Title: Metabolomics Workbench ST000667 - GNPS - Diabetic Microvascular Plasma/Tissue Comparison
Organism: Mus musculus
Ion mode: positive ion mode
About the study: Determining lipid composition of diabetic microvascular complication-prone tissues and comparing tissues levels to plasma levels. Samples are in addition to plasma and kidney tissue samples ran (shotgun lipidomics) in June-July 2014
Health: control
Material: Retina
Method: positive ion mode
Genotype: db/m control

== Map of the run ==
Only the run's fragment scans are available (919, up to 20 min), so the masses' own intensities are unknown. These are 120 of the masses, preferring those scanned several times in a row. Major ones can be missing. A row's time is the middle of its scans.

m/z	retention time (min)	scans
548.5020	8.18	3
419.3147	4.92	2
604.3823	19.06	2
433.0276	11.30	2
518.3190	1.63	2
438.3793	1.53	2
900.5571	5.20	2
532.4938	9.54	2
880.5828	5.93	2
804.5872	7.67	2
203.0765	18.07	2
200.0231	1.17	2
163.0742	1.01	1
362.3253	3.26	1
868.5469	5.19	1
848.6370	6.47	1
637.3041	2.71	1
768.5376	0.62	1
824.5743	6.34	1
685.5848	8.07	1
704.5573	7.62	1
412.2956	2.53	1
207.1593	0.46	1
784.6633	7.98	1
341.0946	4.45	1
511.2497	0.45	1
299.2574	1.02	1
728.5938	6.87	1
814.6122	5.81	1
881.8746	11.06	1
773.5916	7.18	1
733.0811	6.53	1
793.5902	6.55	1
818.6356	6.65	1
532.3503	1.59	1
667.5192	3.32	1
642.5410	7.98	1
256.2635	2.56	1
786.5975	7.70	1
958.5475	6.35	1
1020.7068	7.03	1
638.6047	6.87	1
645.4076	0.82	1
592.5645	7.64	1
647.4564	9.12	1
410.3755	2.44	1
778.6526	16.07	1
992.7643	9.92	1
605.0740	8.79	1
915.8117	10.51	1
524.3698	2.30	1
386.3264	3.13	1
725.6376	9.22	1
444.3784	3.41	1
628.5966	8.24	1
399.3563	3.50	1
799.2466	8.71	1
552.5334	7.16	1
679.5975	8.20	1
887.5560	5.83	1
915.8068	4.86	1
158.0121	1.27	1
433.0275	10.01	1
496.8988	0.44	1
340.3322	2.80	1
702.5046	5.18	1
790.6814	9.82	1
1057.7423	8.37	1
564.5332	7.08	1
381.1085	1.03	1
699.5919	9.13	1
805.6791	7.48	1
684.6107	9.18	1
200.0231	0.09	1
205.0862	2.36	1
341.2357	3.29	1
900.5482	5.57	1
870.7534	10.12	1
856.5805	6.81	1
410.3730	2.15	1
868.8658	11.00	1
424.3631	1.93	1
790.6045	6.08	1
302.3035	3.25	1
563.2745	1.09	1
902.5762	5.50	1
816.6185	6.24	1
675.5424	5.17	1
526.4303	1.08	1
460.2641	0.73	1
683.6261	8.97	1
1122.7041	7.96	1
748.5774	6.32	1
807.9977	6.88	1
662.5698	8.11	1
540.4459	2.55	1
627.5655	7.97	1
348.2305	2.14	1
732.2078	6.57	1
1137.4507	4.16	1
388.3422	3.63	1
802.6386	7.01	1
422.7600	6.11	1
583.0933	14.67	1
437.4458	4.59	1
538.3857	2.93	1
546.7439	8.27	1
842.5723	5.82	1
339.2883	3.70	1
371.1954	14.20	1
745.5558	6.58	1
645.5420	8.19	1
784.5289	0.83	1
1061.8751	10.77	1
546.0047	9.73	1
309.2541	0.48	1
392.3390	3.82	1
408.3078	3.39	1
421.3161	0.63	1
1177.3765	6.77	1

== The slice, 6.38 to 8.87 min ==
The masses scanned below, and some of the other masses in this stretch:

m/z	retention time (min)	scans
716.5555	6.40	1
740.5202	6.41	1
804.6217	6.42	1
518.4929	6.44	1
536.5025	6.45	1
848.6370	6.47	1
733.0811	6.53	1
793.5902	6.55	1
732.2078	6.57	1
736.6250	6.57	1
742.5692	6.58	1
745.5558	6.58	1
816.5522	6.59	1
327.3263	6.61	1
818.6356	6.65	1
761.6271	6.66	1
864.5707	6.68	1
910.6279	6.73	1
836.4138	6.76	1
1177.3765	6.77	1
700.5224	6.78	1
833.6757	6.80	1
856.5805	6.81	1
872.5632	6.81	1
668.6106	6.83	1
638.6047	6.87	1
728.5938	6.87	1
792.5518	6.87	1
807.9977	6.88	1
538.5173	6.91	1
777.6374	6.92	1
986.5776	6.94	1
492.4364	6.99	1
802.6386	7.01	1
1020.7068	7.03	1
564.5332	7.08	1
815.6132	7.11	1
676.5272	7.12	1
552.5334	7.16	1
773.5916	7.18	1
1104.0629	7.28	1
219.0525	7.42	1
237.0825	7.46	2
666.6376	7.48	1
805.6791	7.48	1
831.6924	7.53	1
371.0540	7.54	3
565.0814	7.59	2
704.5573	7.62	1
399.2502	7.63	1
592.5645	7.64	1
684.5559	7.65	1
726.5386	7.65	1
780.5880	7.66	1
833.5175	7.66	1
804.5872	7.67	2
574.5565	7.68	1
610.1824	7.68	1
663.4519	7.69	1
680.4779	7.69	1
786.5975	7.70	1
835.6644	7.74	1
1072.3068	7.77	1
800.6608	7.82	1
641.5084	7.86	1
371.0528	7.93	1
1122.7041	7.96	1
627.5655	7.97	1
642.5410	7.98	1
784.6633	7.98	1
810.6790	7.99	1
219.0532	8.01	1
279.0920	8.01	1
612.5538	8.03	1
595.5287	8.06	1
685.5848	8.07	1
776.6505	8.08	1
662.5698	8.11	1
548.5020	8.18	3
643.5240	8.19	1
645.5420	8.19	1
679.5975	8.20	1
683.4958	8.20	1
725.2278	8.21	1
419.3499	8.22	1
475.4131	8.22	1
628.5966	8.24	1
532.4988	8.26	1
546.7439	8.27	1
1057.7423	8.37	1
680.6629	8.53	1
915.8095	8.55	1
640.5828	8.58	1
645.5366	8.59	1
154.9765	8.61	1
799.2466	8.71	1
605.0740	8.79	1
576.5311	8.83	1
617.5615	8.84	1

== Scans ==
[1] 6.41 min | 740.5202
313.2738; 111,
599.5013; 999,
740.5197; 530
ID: The ion is C41H75NO8P+. Likely class: Glycerophospholipids.
Fragment ions: 313.2738 = C19H37O3+; 599.5013 = C39H67O4+ (loss of C2H8NO4P); 740.5197 = C41H75NO8P+ precursor

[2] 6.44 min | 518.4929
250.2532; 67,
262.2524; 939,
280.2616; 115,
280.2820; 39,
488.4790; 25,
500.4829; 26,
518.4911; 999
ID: The ion is C34H64NO2+.
Fragment ions: 250.2532 = C17H32N+; 262.2524 = C18H32N+; 280.2616 = C18H34NO+; 518.4911 = C34H64NO2+ precursor

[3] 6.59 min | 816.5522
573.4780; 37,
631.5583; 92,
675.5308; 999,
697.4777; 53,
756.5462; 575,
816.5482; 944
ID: Fragments are those of a phosphatidylethanolamine. Mass fits PE 42:8, C47H78NO8P, as [M+H]+. Sum composition; the individual chains are not resolved.

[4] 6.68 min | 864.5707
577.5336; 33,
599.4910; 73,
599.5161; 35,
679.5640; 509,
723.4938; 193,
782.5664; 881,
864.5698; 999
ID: Tentatively the lipid PS 40:3 (C46H84NO10P, [M+Na]+). Another ion of the same compound would help confirm this.

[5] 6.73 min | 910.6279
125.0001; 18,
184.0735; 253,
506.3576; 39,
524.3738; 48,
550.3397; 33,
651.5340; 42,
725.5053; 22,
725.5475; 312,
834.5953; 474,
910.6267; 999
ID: phosphatidylcholine; PC 46:10; C54H88NO8P; [M+H]+.
Fragment ions: 184.0735 = C5H15NO4P+; 834.5953 = C48H85NO8P+ (loss of C6H4); 910.6267 = C54H89NO8P+ precursor

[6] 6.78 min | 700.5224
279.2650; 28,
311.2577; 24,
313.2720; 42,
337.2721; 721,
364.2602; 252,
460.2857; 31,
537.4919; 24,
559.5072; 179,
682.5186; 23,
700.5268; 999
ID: Tentatively the lipid PE O-34:3 (C39H74NO7P, [M+H]+).
Fragment ions: 313.2720 = C19H37O3+; 337.2721 = C21H37O3+; 364.2602 = C18H39NO4P+; 559.5072 = C37H67O3+ (loss of C2H8NO4P); 700.5268 = C39H75NO7P+ precursor

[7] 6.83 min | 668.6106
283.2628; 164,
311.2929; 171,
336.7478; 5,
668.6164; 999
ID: Best ion formula, uncertain: C41H82NO5+.
Fragment ions: 283.2628 = C18H35O2+; 311.2929 = C20H39O2+; 668.6164 = C41H82NO5+ precursor

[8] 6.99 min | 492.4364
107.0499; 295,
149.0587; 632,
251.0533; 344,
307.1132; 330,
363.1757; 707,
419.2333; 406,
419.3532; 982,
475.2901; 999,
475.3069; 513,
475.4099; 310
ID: The ion is C31H58NO3+. This scan alone may not settle the call. Much of the strong signal is not assigned to this ion.

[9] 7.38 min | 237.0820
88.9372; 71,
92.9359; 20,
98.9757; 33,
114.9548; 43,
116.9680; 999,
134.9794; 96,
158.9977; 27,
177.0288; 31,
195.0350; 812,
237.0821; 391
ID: Likely inorganic or metal-containing ion.

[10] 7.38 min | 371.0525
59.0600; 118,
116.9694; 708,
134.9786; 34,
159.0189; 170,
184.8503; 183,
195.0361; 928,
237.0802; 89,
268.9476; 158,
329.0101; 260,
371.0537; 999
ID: Likely metal adduct ion.

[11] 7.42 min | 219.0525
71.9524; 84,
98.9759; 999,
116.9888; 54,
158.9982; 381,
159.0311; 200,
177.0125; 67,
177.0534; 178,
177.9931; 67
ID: Likely metal adduct ion.

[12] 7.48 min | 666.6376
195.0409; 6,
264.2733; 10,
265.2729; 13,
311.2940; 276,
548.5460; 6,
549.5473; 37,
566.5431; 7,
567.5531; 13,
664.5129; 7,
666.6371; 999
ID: Best ion formula, uncertain: C42H84NO4+. Likely class: Fatty Acyls.
Possible structures for C42H84NO4 [M]+ (probability): 0.16 dimethylbis[2-(octadecanoyloxy)ethyl]azanium, CCCCCCCCCCCCCCCCCC(=O)OCC[N+](C)(C)CCOC(=O)CCCCCCCCCCCCCCCCC; 0.84 none of these
Fragment ions: 311.2940 = C20H39O2+; 567.5531 = C40H71O+; 666.6371 = C42H84NO4+ precursor

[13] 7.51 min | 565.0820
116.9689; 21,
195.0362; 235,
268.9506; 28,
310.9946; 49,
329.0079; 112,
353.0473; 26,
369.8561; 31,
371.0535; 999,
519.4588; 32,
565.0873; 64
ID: Ranked ion formulas (unconfirmed): C16H27N2O16P2+ 0.14.

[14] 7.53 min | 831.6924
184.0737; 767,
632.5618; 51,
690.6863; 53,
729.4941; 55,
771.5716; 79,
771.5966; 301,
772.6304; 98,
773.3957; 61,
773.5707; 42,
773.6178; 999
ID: Best ion formula, uncertain: C47H96N2O7P+.
Fragment ions: 184.0737 = C5H15NO4P+; 773.6178 = C43H86N2O7P+ (loss of C4H10)

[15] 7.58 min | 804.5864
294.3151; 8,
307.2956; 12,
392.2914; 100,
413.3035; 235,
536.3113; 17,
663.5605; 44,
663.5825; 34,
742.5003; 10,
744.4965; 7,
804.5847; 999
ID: Tentatively the lipid PE O-42:7 (C47H82NO7P, [M+H]+).
Fragment ions: 392.2914 = C20H43NO4P+; 536.3113 = C29H47NO6P+; 663.5825 = C42H80O3P+ (loss of C5H3NO4); 804.5847 = C47H83NO7P+ precursor

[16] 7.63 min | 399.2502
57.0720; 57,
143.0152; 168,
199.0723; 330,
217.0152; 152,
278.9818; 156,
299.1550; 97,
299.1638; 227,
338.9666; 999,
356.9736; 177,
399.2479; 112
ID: Best ion formula, uncertain: C18H40O7P+.

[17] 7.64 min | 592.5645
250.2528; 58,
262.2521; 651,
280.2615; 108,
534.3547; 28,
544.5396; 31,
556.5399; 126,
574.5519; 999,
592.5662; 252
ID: Tentatively the lipid Cer 38:2;O2 (C38H73NO3, [M+H]+).
Fragment ions: 250.2528 = C17H32N+; 262.2521 = C18H32N+; 280.2615 = C18H34NO+; 574.5519 = C38H72NO2+ (loss of H2O); 592.5662 = C38H74NO3+ precursor

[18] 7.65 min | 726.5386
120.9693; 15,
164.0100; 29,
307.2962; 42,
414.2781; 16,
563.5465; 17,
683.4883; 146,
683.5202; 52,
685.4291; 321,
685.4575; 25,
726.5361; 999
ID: Best ion formula, uncertain: C39H78NNaO7P+.

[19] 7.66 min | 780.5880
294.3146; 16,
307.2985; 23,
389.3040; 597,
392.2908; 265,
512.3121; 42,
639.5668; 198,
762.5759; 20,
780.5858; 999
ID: Tentatively the lipid PE O-40:5 (C45H82NO7P, [M+H]+).
Fragment ions: 389.3040 = C25H41O3+; 392.2908 = C20H43NO4P+; 512.3121 = C27H47NO6P+; 780.5858 = C45H83NO7P+ precursor

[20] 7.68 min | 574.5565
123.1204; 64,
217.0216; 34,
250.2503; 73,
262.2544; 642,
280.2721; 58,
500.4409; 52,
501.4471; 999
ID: Comes out with scan 17, and together they fit one molecule, C38H73NO3, as [M+H]+ there and [M+H-H2O]+ here. That would make the ion C38H72NO2+.

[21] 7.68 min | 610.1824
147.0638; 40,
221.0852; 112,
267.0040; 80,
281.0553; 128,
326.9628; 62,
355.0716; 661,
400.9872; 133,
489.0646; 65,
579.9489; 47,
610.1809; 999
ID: Likely siloxane background ion.

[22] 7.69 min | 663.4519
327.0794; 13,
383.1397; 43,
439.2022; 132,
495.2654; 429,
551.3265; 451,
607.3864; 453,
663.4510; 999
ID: C42H63O4P, seen as [M+H]+. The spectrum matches Tris(2,4-di-tert-butylphenyl)phosphate, CC(C)(C)c1ccc(OP(=O)(Oc2ccc(C(C)(C)C)cc2C(C)(C)C)Oc2ccc(C(C)(C)C)cc2C(C)(C)C)c(C(C)(C)C)c1 (MSI level 2). Regioisomers cannot be ruled out by MS2.
Fragment ions: 383.1397 = C22H24O4P+; 439.2022 = C26H32O4P+; 495.2654 = C30H40O4P+ (loss of C12H24); 551.3265 = C34H48O4P+ (loss of C8H16); 663.4510 = C42H64O4P+ precursor

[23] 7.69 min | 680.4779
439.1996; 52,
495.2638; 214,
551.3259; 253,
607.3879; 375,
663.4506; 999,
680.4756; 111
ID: Comes out with scan 22, and together they fit one molecule, C42H63O4P, as [M+H]+ there and [M+NH4]+ here. [M+NH4]+ of C42H63O4P; probably Tris(2,4-di-tert-butylphenyl)phosphate, CC(C)(C)c1ccc(OP(=O)(Oc2ccc(C(C)(C)C)cc2C(C)(C)C)Oc2ccc(C(C)(C)C)cc2C(C)(C)C)c(C(C)(C)C)c1 or a near isomer. Likely class: Organic phosphoric acids and derivatives.
Possible structures for C42H63O4P [M+NH4]+ (probability): 0.36 Tris(2,4-di-tert-butylphenyl)phosphate, CC(C)(C)c1ccc(OP(=O)(Oc2ccc(C(C)(C)C)cc2C(C)(C)C)Oc2ccc(C(C)(C)C)cc2C(C)(C)C)c(C(C)(C)C)c1; 0.04 tris(3,5-ditert-butylphenyl) phosphate, CC(C)(C)c1cc(OP(=O)(Oc2cc(C(C)(C)C)cc(C(C)(C)C)c2)Oc2cc(C(C)(C)C)cc(C(C)(C)C)c2)cc(C(C)(C)C)c1; 0.60 none of these
Fragment ions: 495.2638 = C30H40O4P+ (loss of C12H27N); 551.3259 = C34H48O4P+ (loss of C8H19N); 607.3879 = C38H56O4P+ (loss of C4H11N); 663.4506 = C42H64O4P+ (loss of NH3); 680.4756 = C42H67NO4P+ precursor

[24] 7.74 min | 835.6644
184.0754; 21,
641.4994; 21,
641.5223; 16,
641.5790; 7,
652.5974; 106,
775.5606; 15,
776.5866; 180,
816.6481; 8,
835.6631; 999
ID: The ion is C47H93N2NaO6P+.

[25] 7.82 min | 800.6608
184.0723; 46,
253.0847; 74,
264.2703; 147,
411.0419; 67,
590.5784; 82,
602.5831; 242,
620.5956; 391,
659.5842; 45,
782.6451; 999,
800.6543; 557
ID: Mass differences fit C6H12O6 to 620.5956. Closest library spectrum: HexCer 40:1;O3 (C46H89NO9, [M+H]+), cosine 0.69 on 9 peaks; too weak to name it.

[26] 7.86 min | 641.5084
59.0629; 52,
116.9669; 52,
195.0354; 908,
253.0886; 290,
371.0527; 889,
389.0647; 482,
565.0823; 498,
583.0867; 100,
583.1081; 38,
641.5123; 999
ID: The ion is C39H70NaO5+. Another ion of the same compound would help confirm this. Much of the strong signal is not assigned to this ion.

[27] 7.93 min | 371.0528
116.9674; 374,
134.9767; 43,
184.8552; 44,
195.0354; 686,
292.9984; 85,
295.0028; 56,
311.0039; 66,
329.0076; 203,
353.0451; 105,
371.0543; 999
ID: Likely metal adduct ion.

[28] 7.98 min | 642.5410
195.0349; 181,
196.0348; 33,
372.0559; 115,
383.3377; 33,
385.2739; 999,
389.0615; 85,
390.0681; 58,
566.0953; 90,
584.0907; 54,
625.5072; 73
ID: Ion C41H72NO4+, likely [M+NH4]+ of C41H68O4; structure open. This scan alone may not settle the call.
Fragment ions: 385.2739 = C25H37O3+

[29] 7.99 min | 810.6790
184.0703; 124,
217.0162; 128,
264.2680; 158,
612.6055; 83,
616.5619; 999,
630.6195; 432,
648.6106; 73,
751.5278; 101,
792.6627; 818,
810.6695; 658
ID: Tentatively the lipid HexCer 42:2;O2 (C48H91NO8, [M+H]+). This scan alone may not settle the call.
Fragment ions: 264.2680 = C18H34N+; 612.6055 = C42H78NO+ (loss of C6H14O7); 630.6195 = C42H80NO2+ (loss of C6H12O6); 648.6106 = C45H78NO+

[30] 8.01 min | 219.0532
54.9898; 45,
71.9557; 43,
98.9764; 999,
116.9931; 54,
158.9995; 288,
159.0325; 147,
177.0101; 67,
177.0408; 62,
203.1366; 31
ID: Likely metal adduct ion.

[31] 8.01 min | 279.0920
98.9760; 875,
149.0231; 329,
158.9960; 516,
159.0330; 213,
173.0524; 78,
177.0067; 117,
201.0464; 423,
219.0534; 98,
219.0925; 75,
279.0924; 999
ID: The ion is C18H16OP+. Much of the strong signal is not assigned to this ion.

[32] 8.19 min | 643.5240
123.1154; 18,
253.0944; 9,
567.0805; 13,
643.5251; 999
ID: Best ion formula, uncertain: C39H72NaO5+. Another ion of the same compound would help confirm this.

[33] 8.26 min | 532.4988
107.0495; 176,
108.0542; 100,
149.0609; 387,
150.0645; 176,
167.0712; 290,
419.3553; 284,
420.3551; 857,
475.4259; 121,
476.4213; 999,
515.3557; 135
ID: Low-mass fragments fit 107.0495 C7H7O+.

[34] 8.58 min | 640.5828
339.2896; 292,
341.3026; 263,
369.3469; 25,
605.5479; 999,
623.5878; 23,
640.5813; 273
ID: Lipid: DG 18:0_18:1 (C39H74O5, [M+NH4]+).
Fragment ions: 339.2896 = C21H39O3+; 605.5479 = C39H73O4+ (loss of H2O + NH3); 640.5813 = C39H78NO5+ precursor

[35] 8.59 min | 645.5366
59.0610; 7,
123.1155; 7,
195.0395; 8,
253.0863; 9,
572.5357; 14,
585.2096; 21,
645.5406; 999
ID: Elutes with scan 34, and the two masses fit one molecule, C39H74O5, as [M+NH4]+ there and [M+Na]+ here. That would make the ion C39H74NaO5+.

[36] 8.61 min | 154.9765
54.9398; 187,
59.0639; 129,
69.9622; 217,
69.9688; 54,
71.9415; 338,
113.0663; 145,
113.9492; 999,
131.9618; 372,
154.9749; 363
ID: Likely inorganic or metal-containing ion.

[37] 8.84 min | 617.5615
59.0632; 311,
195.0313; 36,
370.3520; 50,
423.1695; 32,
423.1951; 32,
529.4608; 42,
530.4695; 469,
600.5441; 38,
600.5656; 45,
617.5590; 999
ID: The ion is C39H73N2O3+. Another ion of the same compound would help confirm this.
Fragment ions: 529.4608 = C35H61O3+ (loss of C4H12N2); 530.4695 = C35H62O3+•; 617.5590 = C39H73N2O3+ precursor

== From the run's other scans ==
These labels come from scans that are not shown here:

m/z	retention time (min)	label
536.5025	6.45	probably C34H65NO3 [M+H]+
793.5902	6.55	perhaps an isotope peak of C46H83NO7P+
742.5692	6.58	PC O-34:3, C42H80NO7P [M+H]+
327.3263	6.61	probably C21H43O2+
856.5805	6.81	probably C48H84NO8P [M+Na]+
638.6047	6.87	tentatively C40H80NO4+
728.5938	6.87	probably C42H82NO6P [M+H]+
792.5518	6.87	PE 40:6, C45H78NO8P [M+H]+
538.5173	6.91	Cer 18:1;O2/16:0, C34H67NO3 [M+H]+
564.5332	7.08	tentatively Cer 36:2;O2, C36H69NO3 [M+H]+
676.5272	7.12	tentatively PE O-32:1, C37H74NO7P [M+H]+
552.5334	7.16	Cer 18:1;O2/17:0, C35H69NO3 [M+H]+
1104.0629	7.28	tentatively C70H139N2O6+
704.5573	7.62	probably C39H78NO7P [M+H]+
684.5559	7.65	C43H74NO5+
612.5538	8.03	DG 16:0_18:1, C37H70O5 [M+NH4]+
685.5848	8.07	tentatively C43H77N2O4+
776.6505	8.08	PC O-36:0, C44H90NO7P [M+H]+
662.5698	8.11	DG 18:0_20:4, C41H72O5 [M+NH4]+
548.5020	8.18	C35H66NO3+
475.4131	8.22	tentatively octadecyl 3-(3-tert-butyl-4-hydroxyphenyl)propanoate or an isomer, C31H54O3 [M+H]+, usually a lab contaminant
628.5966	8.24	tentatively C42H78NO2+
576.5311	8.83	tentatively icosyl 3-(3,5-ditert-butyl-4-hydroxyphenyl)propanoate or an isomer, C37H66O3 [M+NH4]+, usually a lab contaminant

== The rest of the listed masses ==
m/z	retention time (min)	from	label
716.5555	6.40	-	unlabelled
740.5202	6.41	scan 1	C41H75NO8P+
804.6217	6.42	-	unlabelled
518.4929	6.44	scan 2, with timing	probably [M+H-H2O]+ of the molecule that gives 536.5025 (C34H65NO3)
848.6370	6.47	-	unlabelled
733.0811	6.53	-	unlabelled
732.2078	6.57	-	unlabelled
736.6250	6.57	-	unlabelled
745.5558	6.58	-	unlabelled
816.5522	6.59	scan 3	PE 42:8, C47H78NO8P [M+H]+
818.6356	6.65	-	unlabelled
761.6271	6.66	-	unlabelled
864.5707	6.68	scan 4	tentatively PS 40:3, C46H84NO10P [M+Na]+
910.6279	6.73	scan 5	PC 46:10, C54H88NO8P [M+H]+
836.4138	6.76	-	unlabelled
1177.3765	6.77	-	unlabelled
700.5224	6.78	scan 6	tentatively PE O-34:3, C39H74NO7P [M+H]+
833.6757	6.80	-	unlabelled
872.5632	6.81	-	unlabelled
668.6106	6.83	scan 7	tentatively C41H82NO5+
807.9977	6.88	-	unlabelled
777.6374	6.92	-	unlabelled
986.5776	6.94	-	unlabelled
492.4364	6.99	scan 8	probably C31H58NO3+ (the spectrum may be mixed)
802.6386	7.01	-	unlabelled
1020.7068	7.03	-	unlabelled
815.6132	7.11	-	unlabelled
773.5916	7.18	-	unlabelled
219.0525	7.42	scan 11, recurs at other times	probably a metal adduct ion (perhaps background, or a peak's tail)
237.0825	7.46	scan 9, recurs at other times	probably an inorganic or metal-containing ion (perhaps background, or a peak's tail)
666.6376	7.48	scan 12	tentatively C42H84NO4+
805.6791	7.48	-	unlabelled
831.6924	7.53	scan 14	tentatively C47H96N2O7P+
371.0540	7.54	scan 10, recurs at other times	probably a metal adduct ion (perhaps background, or a peak's tail)
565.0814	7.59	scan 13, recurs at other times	unlabelled (perhaps background, or a peak's tail)
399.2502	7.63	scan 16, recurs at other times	tentatively C18H40O7P+ (perhaps background, or a peak's tail)
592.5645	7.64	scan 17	tentatively Cer 38:2;O2, C38H73NO3 [M+H]+
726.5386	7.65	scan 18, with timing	probably [M+Na]+ of the molecule that gives 704.5573 (C39H78NO7P)
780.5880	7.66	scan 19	tentatively PE O-40:5, C45H82NO7P [M+H]+
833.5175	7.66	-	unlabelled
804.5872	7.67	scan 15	tentatively PE O-42:7, C47H82NO7P [M+H]+
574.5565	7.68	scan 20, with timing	probably [M+H-H2O]+ of the molecule that gives 592.5645 (tentatively Cer 38:2;O2)
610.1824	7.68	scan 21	probably a siloxane background ion
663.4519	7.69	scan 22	putatively Tris(2,4-di-tert-butylphenyl)phosphate, C42H63O4P [M+H]+, usually a lab contaminant
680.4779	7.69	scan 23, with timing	probably [M+NH4]+ of the molecule that gives 663.4519 (putatively Tris(2,4-di-tert-butylphenyl)phosphate), usually a lab contaminant
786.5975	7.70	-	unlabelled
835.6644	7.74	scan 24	probably C47H93N2NaO6P+
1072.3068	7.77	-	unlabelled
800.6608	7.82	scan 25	unlabelled
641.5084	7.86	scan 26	probably C39H70NaO5+ (the spectrum may be mixed)
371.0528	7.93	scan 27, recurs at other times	probably a metal adduct ion (perhaps background, or a peak's tail)
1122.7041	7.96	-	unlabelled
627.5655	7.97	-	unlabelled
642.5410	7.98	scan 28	probably C41H68O4 [M+NH4]+
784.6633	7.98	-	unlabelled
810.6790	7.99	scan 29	tentatively HexCer 42:2;O2, C48H91NO8 [M+H]+
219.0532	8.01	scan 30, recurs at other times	probably a metal adduct ion (perhaps background, or a peak's tail)
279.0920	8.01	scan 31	probably C18H16OP+ (the spectrum may be mixed)
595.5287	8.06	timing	probably [M+H]+ of the molecule that gives 612.5538 (DG 16:0_18:1)
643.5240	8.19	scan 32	tentatively C39H72NaO5+
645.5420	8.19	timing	probably [M+H]+ of the molecule that gives 662.5698 (DG 18:0_20:4)
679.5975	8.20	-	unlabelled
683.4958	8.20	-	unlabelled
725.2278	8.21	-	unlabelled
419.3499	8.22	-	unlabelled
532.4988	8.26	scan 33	unlabelled
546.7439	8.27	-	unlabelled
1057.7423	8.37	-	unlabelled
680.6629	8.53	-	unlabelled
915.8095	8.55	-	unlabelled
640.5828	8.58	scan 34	DG 18:0_18:1, C39H74O5 [M+NH4]+
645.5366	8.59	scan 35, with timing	probably [M+Na]+ of the molecule that gives 640.5828 (DG 18:0_18:1)
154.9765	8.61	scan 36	probably an inorganic or metal-containing ion
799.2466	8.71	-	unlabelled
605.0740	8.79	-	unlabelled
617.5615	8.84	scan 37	probably C39H73N2O3+

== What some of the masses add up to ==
- At 6.45 min, 2 masses probably come from one molecule, C34H65NO3: 536.5025 [M+H]+ and 518.4929 [M+H-H2O]+.
- At 7.62 min, 2 masses probably come from one molecule, C39H78NO7P: 704.5573 [M+H]+ and 726.5386 [M+Na]+.
- At 7.64 min, 2 masses probably come from one molecule, tentatively Cer 38:2;O2 (C38H73NO3): 592.5645 [M+H]+ and 574.5565 [M+H-H2O]+.
- At 7.69 min, 2 masses probably come from one molecule, putatively Tris(2,4-di-tert-butylphenyl)phosphate (C42H63O4P), usually a lab contaminant: 663.4519 [M+H]+ and 680.4779 [M+NH4]+.
- At 8.03 min, 2 masses probably come from one molecule, DG 16:0_18:1 (C37H70O5): 612.5538 [M+NH4]+ and 595.5287 [M+H]+.
- At 8.11 min, 2 masses probably come from one molecule, DG 18:0_20:4 (C41H72O5): 662.5698 [M+NH4]+ and 645.5420 [M+H]+.
- At 8.58 min, 2 masses probably come from one molecule, DG 18:0_18:1 (C39H74O5): 640.5828 [M+NH4]+ and 645.5366 [M+Na]+.